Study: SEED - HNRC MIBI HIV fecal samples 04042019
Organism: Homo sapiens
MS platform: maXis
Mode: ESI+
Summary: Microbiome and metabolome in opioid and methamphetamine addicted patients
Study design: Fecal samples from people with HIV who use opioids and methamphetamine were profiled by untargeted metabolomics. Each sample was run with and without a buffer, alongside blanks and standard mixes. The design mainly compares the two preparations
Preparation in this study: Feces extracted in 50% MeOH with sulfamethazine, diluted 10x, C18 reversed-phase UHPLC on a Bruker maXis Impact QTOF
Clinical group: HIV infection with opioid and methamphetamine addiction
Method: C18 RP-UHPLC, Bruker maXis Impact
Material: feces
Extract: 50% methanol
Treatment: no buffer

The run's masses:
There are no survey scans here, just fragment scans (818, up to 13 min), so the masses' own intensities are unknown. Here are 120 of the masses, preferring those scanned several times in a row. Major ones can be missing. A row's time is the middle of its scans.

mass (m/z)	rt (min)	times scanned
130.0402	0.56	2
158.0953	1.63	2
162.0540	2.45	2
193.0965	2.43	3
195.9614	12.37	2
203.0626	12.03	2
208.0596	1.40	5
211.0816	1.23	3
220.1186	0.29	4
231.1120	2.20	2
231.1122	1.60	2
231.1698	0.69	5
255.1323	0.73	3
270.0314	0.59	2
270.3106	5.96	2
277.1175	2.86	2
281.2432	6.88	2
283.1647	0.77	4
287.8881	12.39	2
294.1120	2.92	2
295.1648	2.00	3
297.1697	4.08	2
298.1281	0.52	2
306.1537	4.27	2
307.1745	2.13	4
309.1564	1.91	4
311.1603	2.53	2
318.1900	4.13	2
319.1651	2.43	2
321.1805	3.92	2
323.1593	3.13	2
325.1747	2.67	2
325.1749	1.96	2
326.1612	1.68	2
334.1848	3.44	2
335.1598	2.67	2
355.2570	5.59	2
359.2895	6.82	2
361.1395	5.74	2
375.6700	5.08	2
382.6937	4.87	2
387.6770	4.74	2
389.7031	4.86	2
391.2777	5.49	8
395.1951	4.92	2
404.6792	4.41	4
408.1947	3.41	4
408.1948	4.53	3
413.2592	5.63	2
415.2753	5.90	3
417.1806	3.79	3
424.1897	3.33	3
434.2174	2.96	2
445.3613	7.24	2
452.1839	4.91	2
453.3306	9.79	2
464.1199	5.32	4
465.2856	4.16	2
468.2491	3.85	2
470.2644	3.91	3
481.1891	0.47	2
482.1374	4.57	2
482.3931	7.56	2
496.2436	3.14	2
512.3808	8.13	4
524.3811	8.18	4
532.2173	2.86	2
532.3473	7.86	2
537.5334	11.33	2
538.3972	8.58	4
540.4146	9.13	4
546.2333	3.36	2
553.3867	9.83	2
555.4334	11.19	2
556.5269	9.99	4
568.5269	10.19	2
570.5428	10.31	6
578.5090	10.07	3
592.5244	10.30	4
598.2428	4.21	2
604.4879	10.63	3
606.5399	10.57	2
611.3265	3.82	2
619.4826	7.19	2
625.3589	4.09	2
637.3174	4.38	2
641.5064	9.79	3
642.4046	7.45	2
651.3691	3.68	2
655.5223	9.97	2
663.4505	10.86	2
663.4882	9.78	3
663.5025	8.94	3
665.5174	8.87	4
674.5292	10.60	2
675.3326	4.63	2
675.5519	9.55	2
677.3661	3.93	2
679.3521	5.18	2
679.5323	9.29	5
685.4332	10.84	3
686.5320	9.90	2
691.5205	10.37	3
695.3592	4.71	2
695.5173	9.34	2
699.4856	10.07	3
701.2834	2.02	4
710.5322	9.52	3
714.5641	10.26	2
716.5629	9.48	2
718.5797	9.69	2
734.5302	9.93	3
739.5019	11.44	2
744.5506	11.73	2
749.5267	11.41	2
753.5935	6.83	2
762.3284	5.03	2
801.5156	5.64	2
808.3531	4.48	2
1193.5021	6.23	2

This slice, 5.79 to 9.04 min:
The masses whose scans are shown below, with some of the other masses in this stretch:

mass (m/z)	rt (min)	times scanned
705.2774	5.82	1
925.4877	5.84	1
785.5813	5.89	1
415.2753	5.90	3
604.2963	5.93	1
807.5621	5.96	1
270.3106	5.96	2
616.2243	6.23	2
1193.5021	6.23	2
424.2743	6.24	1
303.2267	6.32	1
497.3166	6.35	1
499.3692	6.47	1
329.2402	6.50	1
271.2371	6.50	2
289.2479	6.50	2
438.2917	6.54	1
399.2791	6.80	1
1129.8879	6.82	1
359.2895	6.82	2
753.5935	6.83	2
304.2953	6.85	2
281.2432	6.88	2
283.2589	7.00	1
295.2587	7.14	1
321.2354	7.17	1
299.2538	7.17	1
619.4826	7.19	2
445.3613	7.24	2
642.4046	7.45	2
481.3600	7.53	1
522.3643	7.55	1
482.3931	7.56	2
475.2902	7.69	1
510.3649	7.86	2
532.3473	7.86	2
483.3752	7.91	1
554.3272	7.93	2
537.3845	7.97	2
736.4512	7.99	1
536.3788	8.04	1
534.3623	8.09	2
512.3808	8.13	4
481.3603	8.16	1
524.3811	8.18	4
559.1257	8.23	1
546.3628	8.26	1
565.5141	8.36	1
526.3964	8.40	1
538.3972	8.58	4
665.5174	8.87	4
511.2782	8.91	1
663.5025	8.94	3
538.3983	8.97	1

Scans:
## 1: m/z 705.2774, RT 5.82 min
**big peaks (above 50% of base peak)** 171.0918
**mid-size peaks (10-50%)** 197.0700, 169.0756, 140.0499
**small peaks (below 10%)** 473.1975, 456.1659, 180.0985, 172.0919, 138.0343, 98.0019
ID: Ion C36H45N6O5S2+, likely [M+H]+ of C36H44N6O5S2; structure open. Confidence 0.94. Class: Carboxylic acids and derivatives.

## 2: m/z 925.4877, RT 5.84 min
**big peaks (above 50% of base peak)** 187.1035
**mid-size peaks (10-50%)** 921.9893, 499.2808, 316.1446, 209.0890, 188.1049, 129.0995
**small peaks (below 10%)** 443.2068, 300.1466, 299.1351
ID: No confident formula. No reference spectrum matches.

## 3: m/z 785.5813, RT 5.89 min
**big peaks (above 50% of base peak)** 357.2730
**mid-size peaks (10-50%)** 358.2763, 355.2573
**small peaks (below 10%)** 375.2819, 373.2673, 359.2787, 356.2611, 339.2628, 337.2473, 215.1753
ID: Ion formula probably C48H81O8+. A better scan would help confirm this. Confidence 0.63.

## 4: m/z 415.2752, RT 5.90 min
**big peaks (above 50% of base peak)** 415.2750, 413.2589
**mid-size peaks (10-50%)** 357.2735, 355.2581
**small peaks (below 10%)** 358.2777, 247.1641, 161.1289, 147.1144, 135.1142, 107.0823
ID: Ion formula C24H40NaO4+; adduct and structure open.

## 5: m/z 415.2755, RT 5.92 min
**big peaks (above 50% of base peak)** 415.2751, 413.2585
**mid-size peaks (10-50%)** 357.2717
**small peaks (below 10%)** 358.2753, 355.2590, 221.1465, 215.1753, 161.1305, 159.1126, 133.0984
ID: Ion formula C24H40NaO4+; adduct and structure open.

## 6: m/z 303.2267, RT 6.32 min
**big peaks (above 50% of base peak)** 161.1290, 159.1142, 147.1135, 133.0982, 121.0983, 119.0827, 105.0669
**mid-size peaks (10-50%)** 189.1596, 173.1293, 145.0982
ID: Best formula C18H32O2 as [M+Na]+; not identified further.

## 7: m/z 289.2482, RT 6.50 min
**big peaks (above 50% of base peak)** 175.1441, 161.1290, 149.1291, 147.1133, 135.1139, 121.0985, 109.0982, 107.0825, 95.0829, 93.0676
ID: Tentative formulas, best first: C18H34NaO+ 0.12. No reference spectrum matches.

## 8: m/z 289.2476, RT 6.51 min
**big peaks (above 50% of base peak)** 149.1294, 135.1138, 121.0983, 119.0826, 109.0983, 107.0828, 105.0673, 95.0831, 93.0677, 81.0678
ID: No confident formula. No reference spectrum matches.

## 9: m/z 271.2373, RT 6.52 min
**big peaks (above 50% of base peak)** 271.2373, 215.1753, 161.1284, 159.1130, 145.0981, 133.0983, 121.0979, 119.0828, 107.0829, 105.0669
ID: Mass differences fit C4H8 to 215.1753. No confident formula. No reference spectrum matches.

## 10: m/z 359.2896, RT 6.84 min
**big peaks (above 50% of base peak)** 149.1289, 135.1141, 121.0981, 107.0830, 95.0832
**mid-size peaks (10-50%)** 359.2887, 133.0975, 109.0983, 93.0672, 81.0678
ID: Ion formula probably C24H39O2+. A better scan would help confirm this. Much of the strong signal is not assigned to this ion.

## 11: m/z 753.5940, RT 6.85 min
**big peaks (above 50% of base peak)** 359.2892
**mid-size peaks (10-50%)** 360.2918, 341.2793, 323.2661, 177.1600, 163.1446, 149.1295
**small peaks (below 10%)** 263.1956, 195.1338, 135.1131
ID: Ion formula C48H81O6+; adduct and structure open. A better scan would help confirm this. Confidence 0.93.

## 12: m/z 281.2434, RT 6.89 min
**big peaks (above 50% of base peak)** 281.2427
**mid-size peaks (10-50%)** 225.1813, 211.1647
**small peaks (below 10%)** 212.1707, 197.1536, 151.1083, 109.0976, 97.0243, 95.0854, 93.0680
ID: Mass differences fit C4H8 to 225.1813. Ion formula C18H33O2+; adduct and structure open. A better scan would help confirm this.

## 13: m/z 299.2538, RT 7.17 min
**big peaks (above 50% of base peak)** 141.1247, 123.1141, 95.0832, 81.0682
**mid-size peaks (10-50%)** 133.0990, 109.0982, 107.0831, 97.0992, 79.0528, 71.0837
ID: Tentatively 10-Oxooctadecanoic acid, CCCCCCCCC(=O)CCCCCCCCC(=O)O (C18H34O3, [M+H]+). Confidence 0.65. Class: Fatty Acyls.
Possible structures for C18H34O3 [M+H]+ (probability): 10-Oxooctadecanoic acid, CCCCCCCCC(=O)CCCCCCCCC(=O)O 65% | not listed 35%

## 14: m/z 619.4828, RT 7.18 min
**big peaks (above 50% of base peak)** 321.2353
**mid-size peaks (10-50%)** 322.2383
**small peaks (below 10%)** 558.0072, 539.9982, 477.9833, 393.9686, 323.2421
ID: Elutes with scan 13, and together they fit one molecule, C18H34O3, as [M+H]+ there and [2M+Na]+ here. So this ion is probably C36H68NaO6+.

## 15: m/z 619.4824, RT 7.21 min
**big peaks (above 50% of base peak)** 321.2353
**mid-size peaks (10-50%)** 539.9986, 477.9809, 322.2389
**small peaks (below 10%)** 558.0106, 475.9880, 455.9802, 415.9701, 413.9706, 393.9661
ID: Comes out with scan 13, and together they fit one molecule, C18H34O3, as [M+H]+ there and [2M+Na]+ here. So this ion is probably C36H68NaO6+.

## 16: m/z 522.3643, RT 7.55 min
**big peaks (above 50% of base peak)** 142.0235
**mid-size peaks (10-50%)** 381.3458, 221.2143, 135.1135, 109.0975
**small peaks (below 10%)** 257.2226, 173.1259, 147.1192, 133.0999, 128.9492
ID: Mass differences fit C2H8NO4P to 381.3458. Ion formula probably C30H53NO4P+. Much of the strong signal is not assigned to this ion.

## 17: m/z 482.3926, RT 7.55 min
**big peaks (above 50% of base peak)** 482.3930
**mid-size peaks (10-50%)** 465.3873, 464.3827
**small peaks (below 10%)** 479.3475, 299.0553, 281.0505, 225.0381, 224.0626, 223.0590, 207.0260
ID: Mass differences fit H2O to 464.3827. Tentative formulas, best first: C27H52N3O4+ 0.52. Top candidate: [M+H]+ of C27H51N3O4. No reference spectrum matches.

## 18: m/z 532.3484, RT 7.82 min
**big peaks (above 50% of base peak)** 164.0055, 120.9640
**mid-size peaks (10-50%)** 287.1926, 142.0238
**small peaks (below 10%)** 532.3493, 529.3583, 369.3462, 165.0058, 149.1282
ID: Tentatively CC(C)CCCC(C)C1CCC2C3CC=C4CC(OP(=O)(O)OCCN)CCC4(C)C3CCC12C or a related isomer (C29H52NO4P, [M+Na]+). Confidence 0.64. Class: Steroids and steroid derivatives.
Possible structures for C29H52NO4P [M+Na]+ (probability): CC(C)CCCC(C)C1CCC2C3CC=C4CC(OP(=O)(O)OCCN)CCC4(C)C3CCC12C 24% | not listed 76%

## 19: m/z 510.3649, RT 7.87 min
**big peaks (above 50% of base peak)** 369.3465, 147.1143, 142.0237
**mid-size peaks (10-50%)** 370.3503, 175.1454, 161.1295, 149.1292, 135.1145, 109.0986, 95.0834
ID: Comes out with scan 18, and the two masses fit one molecule, C29H52NO4P, as [M+Na]+ there and [M+H]+ here. Mass differences fit C2H8NO4P to 369.3465. Tentatively CC(C)CCCC(C)C1CCC2C3CC=C4CC(OP(=O)(O)OCCN)CCC4(C)C3CCC12C (C29H52NO4P, [M+H]+). Confidence 0.57. Class: Steroids and steroid derivatives.
Possible structures for C29H52NO4P [M+H]+ (probability): CC(C)CCCC(C)C1CCC2C3CC=C4CC(OP(=O)(O)OCCN)CCC4(C)C3CCC12C 57% | CC(C)CCCC(C)C1CCC2C3CC=C4CC(NCCOP(=O)(O)O)CCC4(C)C3CCC12C (in silico) 4% | not listed 39%

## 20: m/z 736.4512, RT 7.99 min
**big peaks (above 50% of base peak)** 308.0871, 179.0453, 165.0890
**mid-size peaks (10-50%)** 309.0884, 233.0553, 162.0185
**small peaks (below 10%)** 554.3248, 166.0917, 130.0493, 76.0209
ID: Ion C39H66N3O8S+, likely [M+H]+ of C39H65N3O8S; structure open. Confidence 0.94.

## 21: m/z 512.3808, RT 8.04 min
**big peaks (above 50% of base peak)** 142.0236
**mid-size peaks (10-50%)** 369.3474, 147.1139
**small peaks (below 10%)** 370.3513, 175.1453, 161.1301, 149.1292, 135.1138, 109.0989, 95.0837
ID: Ion formula probably C29H55NO4P+. Much of the strong signal is not assigned to this ion.

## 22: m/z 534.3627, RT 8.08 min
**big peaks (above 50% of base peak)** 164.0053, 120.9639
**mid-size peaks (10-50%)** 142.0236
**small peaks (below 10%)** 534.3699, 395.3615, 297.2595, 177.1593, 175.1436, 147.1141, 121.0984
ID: Ion C29H54NNaO4P+, likely [M+Na]+ of C29H54NO4P; structure open. Much of the strong signal is not assigned to this ion.

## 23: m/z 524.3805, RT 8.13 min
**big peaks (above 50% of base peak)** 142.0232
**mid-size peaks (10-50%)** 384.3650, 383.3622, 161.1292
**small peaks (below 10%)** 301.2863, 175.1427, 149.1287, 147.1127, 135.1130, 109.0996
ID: Mass differences fit C2H8NO4P to 383.3622. Ion formula probably C30H55NO4P+. A better scan would help confirm this. Much of the strong signal is not assigned to this ion.

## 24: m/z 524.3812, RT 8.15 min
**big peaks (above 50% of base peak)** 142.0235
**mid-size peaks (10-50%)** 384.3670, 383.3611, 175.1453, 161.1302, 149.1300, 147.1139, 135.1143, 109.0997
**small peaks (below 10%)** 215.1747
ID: Mass differences fit C2H8NO4P to 383.3611. Ion formula probably C30H55NO4P+. Much of the strong signal is not assigned to this ion.

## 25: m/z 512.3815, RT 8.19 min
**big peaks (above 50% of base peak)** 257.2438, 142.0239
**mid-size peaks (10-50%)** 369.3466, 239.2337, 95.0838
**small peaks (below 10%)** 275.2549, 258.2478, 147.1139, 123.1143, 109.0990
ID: Comes out with scan 22, and the two masses fit one molecule, C29H54NO4P, as [M+Na]+ there and [M+H]+ here. The ion is then C29H55NO4P+.
Possible structures for C29H54NO4P [M+H]+ (probability): CC(C)CCCC(C)C1CCC2C3CCC4CC(OP(=O)(O)OCCN)CCC4(C)C3CCC12C (in silico) 18% | CC(C)CCCC(C)C1CCC2C3CCC4CC(NCCOP(=O)(O)O)CCC4(C)C3CCC12C (in silico) 3% | not listed 79%

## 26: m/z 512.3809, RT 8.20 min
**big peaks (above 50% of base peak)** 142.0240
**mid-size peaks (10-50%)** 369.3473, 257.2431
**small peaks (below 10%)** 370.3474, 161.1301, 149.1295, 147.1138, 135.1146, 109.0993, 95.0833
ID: Elutes with scan 22, and together they fit one molecule, C29H54NO4P, as [M+Na]+ there and [M+H]+ here. The ion is then C29H55NO4P+.
Possible structures for C29H54NO4P [M+H]+ (probability): CC(C)CCCC(C)C1CCC2C3CCC4CC(OP(=O)(O)OCCN)CCC4(C)C3CCC12C (in silico) 18% | CC(C)CCCC(C)C1CCC2C3CCC4CC(NCCOP(=O)(O)O)CCC4(C)C3CCC12C (in silico) 3% | not listed 79%

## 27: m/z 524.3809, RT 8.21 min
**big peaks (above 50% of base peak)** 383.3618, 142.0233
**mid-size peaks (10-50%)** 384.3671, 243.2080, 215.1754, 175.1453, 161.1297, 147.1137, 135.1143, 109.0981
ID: Mass differences fit C2H8NO4P to 383.3618. Ion formula probably C30H55NO4P+. Much of the strong signal is not assigned to this ion.

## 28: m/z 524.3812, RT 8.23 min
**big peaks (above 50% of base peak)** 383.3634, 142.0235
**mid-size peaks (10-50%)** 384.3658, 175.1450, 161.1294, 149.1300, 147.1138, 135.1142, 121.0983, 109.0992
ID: Mass differences fit C2H8NO4P to 383.3634. Ion formula probably C30H55NO4P+.

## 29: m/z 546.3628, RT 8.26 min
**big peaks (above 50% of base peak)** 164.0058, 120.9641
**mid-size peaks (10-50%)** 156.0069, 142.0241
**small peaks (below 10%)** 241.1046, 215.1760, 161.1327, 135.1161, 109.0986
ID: Ion formula probably C30H54NNaO4P+. This ion alone may not settle the call. Confidence 0.72.

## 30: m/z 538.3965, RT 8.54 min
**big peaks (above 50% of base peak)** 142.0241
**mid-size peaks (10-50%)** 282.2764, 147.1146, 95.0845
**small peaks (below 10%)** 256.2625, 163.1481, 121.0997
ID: Tentatively CCC(CCC(C)C1CCC2C3CC=C4CC(OP(=O)(O)OCCN)CCC4(C)C3CCC12C)C(C)C or a related isomer (C31H56NO4P, [M+H]+). Confidence 0.55.
Possible structures for C31H56NO4P [M+H]+ (probability): CCC(CCC(C)C1CCC2C3CC=C4CC(OP(=O)(O)OCCN)CCC4(C)C3CCC12C)C(C)C 23% | not listed 77%

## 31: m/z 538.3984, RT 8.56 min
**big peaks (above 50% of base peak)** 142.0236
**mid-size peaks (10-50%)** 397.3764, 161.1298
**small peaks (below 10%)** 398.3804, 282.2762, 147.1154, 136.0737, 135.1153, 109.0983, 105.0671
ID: Mass differences fit C2H8NO4P to 397.3764. Ion formula probably C31H57NO4P+. Much of the strong signal is not assigned to this ion.

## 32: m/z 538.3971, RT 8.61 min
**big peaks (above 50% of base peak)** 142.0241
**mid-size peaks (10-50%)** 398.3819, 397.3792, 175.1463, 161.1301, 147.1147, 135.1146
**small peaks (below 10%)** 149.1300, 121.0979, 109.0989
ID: C31H56NO4P, [M+H]+: CCC(CCC(C)C1CCC2C3CC=C4CC(OP(=O)(O)OCCN)CCC4(C)C3CCC12C)C(C)C or an isomer (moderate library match).

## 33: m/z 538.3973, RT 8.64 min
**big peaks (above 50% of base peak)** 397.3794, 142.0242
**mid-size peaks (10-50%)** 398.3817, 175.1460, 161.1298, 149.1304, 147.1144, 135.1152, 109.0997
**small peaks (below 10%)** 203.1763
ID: [M+H]+ of C31H56NO4P; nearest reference CCC(CCC(C)C1CCC2C3CC=C4CC(OP(=O)(O)OCCN)CCC4(C)C3CCC12C)C(C)C, or a close isomer.

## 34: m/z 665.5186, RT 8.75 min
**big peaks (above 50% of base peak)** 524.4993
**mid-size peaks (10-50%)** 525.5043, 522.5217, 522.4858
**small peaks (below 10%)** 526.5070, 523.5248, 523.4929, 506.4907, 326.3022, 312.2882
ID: Ion C35H74N2O7P+, likely [M+H]+ of C35H73N2O7P; structure open. Confidence 0.95. Class: Organic phosphoric acids and derivatives.

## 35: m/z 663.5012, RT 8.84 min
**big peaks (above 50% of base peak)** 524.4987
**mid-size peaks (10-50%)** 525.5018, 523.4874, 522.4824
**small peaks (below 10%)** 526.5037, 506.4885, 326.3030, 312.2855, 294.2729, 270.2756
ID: Mass differences fit C2H8NO4P to 522.4824. Probably PE-Cer 33:1;O3, C35H71N2O7P, as [M+H]+. Confidence 0.72.

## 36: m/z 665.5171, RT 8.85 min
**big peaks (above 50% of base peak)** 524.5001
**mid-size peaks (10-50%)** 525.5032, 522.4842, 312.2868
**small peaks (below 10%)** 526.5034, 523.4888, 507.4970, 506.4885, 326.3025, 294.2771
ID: Ion C35H74N2O7P+, likely [M+H]+ of C35H73N2O7P; structure open. Confidence 0.98. Class: Organic phosphoric acids and derivatives.

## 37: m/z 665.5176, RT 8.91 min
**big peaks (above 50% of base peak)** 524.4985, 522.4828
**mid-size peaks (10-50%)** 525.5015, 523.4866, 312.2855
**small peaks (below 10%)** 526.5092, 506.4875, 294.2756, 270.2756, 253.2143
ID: Mass differences fit C2H8NO4P to 524.4985. A weak lead: PE-Cer 33:0;O3, C35H73N2O7P, [M+H]+. Confidence 0.58.

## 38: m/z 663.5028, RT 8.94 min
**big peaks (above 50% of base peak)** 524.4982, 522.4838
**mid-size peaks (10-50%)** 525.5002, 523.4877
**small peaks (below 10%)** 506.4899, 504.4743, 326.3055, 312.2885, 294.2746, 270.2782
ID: Mass differences fit C2H8NO4P to 522.4838. Probably PE-Cer 33:1;O3, C35H71N2O7P, as [M+H]+. Confidence 0.74.

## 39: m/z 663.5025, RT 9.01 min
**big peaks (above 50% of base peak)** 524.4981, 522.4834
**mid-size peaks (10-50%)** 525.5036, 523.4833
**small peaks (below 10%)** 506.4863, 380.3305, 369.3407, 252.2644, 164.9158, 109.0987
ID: Mass differences fit C2H8NO4P to 522.4834. Probably PE-Cer 33:1;O3, C35H71N2O7P, as [M+H]+. Confidence 0.73.

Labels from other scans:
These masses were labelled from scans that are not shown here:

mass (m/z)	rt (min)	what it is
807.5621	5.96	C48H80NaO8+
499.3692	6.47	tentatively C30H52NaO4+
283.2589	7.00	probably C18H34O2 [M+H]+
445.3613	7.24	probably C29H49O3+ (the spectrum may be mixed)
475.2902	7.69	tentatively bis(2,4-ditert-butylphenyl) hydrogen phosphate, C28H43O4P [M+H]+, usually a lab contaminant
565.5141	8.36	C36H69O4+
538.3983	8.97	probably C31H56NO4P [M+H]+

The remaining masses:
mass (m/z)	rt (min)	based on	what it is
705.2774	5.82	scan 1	probably C36H44N6O5S2 [M+H]+
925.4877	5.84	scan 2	no label
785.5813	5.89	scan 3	tentatively C48H81O8+
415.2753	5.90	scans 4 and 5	probably C24H40NaO4+
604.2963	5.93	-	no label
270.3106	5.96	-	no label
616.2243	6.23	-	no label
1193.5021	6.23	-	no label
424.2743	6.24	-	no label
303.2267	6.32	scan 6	probably C18H32O2 [M+Na]+
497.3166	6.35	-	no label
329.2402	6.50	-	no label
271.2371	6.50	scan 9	no label
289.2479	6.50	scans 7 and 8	no label
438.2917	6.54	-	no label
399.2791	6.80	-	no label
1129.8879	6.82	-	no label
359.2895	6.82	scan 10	tentatively C24H39O2+ (the spectrum may be mixed)
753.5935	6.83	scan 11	probably C48H81O6+
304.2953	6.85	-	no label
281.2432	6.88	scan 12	probably C18H33O2+
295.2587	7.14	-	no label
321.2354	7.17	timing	probably [M+Na]+ of the molecule that gives 299.2538 (tentatively 10-Oxooctadecanoic acid)
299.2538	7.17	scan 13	tentatively 10-Oxooctadecanoic acid, C18H34O3 [M+H]+
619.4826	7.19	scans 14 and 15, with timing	probably [2M+Na]+ of the molecule that gives 299.2538 (tentatively 10-Oxooctadecanoic acid)
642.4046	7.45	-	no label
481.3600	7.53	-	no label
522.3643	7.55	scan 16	tentatively C30H53NO4P+ (the spectrum may be mixed)
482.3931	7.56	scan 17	no label
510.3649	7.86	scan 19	tentatively CC(C)CCCC(C)C1CCC2C3CC=C4CC(OP(=O)(O)OCCN)CCC4(C)C3CCC12C, C29H52NO4P [M+H]+
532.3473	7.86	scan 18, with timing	probably [M+Na]+ of the molecule that gives 510.3649 (C29H52NO4P)
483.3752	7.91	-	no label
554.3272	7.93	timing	probably [M+2Na-H]+ of the molecule that gives 510.3649 (C29H52NO4P)
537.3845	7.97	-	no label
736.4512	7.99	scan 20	probably C39H65N3O8S [M+H]+
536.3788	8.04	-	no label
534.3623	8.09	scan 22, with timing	probably [M+Na]+ of the molecule that gives 512.3808 (C29H54NO4P)
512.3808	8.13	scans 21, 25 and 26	probably C29H54NO4P [M+H]+
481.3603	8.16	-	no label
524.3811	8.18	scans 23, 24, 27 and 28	tentatively C30H55NO4P+ (the spectrum may be mixed)
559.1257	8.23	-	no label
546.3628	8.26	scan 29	tentatively C30H54NNaO4P+
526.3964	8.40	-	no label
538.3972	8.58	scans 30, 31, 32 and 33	tentatively CCC(CCC(C)C1CCC2C3CC=C4CC(OP(=O)(O)OCCN)CCC4(C)C3CCC12C)C(C)C or an isomer, C31H56NO4P [M+H]+
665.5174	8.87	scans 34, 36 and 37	tentatively PE-Cer 33:0;O3, C35H73N2O7P [M+H]+
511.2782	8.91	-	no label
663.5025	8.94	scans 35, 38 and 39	likely PE-Cer 33:1;O3, C35H71N2O7P [M+H]+

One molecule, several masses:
- At 7.17 min, 3 masses probably come from one molecule, tentatively 10-Oxooctadecanoic acid (C18H34O3): 299.2538 [M+H]+, 321.2354 [M+Na]+ and 619.4826 [2M+Na]+.
- At 7.86 min, 3 masses probably come from one molecule, tentatively CC(C)CCCC(C)C1CCC2C3CC=C4CC(OP(=O)(O)OCCN)CCC4(C)C3CCC12C (C29H52NO4P): 510.3649 [M+H]+, 532.3473 [M+Na]+ and 554.3272 [M+2Na-H]+.
- At 8.13 min, 2 masses probably come from one molecule, C29H54NO4P: 512.3808 [M+H]+ and 534.3623 [M+Na]+.